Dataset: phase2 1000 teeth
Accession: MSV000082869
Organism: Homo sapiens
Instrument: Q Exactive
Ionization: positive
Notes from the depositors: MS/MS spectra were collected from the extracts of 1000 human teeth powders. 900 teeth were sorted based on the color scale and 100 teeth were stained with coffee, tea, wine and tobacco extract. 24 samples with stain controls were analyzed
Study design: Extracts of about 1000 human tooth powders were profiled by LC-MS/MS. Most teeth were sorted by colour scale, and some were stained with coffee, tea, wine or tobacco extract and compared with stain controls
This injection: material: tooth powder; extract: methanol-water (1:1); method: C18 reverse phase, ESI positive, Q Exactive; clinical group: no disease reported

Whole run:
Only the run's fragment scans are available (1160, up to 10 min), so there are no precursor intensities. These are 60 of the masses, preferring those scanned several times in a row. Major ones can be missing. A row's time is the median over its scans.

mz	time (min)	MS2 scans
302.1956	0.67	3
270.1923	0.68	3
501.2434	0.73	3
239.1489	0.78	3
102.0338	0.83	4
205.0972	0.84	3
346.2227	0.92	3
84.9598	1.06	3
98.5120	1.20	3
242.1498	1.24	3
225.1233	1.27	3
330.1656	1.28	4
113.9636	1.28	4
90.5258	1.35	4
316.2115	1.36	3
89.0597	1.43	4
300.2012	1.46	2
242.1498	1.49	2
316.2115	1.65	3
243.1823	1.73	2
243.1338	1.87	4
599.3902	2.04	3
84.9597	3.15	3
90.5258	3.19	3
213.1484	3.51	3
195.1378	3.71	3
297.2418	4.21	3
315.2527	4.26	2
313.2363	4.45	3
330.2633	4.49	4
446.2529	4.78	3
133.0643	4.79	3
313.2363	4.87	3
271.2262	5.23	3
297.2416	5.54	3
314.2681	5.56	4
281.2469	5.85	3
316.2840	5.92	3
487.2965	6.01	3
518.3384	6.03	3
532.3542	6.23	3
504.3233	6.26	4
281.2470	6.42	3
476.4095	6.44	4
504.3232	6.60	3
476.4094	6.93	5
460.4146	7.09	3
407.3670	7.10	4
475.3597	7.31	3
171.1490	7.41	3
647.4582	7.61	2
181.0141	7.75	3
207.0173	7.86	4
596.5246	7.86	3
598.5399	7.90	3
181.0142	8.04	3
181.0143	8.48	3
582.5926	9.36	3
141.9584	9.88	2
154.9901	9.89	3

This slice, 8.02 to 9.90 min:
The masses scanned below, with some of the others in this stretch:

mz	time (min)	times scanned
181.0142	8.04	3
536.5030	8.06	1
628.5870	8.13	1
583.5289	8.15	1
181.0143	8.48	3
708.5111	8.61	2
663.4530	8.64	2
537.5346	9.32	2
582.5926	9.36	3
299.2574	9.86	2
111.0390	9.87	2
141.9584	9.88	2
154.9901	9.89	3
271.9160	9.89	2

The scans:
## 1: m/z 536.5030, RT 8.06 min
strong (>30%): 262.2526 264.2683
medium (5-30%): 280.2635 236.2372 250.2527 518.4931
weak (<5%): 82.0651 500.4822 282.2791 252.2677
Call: Level 3: Cer 34:2;O2 | C34H65NO3 | [M+H]+. Only the total of carbons and double bonds is known.
Peak formulas, by exact mass: 82.0651 = C5H8N+ | 236.2372 = C16H30N+ | 250.2527 = C17H32N+ | 252.2677 = C17H34N+ | 262.2526 = C18H32N+ | 264.2683 = C18H34N+ | 280.2635 = C18H34NO+ | 282.2791 = C18H36NO+ | 500.4822 = C34H62NO+ | 518.4931 = C34H64NO2+

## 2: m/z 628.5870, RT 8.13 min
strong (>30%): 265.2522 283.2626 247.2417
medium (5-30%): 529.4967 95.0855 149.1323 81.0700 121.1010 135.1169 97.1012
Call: Ion C38H78NO5+, likely [M+NH4]+ of C38H74O5; structure open. Confidence 0.97.
Possible structures for C38H74O5 [M+NH4]+ (probability): (18-ethoxy-18-oxooctadecan-7-yl) 12-hydroxyoctadecanoate, CCCCCCC(O)CCCCCCCCCCC(=O)OC(CCCCCC)CCCCCCCCCCC(=O)OCC (10%) | (18-methoxy-18-oxooctadecan-7-yl) 12-methoxyoctadecanoate, CCCCCCC(CCCCCCCCCCC(=O)OC(CCCCCC)CCCCCCCCCCC(=O)OC)OC (5%) | none of these (85%)
Peak formulas, by exact mass: 81.0700 = C6H9+ | 95.0855 = C7H11+ | 97.1012 = C7H13+ | 121.1010 = C9H13+ | 135.1169 = C10H15+ | 149.1323 = C11H17+ | 247.2417 = C18H31+ | 265.2522 = C18H33O+ | 283.2626 = C18H35O2+ | 529.4967 = C36H65O2+

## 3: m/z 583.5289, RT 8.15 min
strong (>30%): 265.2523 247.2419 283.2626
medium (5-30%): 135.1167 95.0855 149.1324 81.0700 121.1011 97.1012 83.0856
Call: Ion C36H71O5+, likely [M+H]+ of C36H70O5; structure open. Confidence 0.93. Likely class: Fatty Acyls.
Possible structures for C36H70O5 [M+H]+ (probability): 12-(12-hydroxyoctadecanoyloxy)octadecanoic acid, CCCCCCC(O)CCCCCCCCCCC(=O)OC(CCCCCC)CCCCCCCCCCC(=O)O (17%) | 12-(7-hydroxyoctadecanoyloxy)octadecanoic acid, CCCCCCCCCCCC(O)CCCCCC(=O)OC(CCCCCC)CCCCCCCCCCC(=O)O (5%) | 8-hydroxyoctadecanoyl 8-hydroxyoctadecanoate, CCCCCCCCCCC(O)CCCCCCC(=O)OC(=O)CCCCCCC(O)CCCCCCCCCC (3%) | none of these (75%)
Peak formulas, by exact mass: 81.0700 = C6H9+ | 83.0856 = C6H11+ | 95.0855 = C7H11+ | 97.1012 = C7H13+ | 121.1011 = C9H13+ | 135.1167 = C10H15+ | 149.1324 = C11H17+ | 247.2419 = C18H31+ | 265.2523 = C18H33O+ | 283.2626 = C18H35O2+

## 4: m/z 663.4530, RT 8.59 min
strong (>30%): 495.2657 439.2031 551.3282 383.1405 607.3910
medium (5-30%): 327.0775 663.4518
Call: Tris(2,4-di-tert-butylphenyl)phosphate, C42H63O4P, [M+H]+, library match (level 2). SMILES CC(C)(C)c1ccc(OP(=O)(Oc2ccc(C(C)(C)C)cc2C(C)(C)C)Oc2ccc(C(C)(C)C)cc2C(C)(C)C)c(C(C)(C)C)c1.
Peak formulas, by exact mass: 383.1405 = C22H24O4P+ | 439.2031 = C26H32O4P+ | 495.2657 = C30H40O4P+ | 551.3282 = C34H48O4P+ | 607.3910 = C38H56O4P+ | 663.4518 = precursor

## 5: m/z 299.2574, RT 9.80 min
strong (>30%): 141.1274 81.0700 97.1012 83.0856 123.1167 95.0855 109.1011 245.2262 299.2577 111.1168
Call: The ion is C18H35O3+. Confidence 1.00.
Peak formulas, by exact mass: 81.0700 = C6H9+ | 83.0856 = C6H11+ | 95.0855 = C7H11+ | 97.1012 = C7H13+ | 109.1011 = C8H13+ | 111.1168 = C8H15+ | 123.1167 = C9H15+ | 141.1274 = C9H17O+ | 245.2262 = C18H29+ | 299.2577 = precursor

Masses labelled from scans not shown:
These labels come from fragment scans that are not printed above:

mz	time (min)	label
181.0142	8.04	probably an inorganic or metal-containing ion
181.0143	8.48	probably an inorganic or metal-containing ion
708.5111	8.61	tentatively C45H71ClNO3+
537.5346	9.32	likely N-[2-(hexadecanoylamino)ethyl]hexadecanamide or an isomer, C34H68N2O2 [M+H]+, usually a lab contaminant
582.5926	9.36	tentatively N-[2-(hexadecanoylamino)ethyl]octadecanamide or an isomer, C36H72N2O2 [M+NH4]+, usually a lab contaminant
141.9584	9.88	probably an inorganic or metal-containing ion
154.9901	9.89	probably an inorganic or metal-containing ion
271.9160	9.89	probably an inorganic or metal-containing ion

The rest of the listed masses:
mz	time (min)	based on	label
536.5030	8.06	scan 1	Cer 34:2;O2, C34H65NO3 [M+H]+
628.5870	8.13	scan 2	probably C38H74O5 [M+NH4]+
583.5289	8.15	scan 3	probably C36H70O5 [M+H]+
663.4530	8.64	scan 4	putatively Tris(2,4-di-tert-butylphenyl)phosphate, C42H63O4P [M+H]+, usually a lab contaminant
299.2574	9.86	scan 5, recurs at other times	C18H35O3+ (perhaps background, or a peak's tail)
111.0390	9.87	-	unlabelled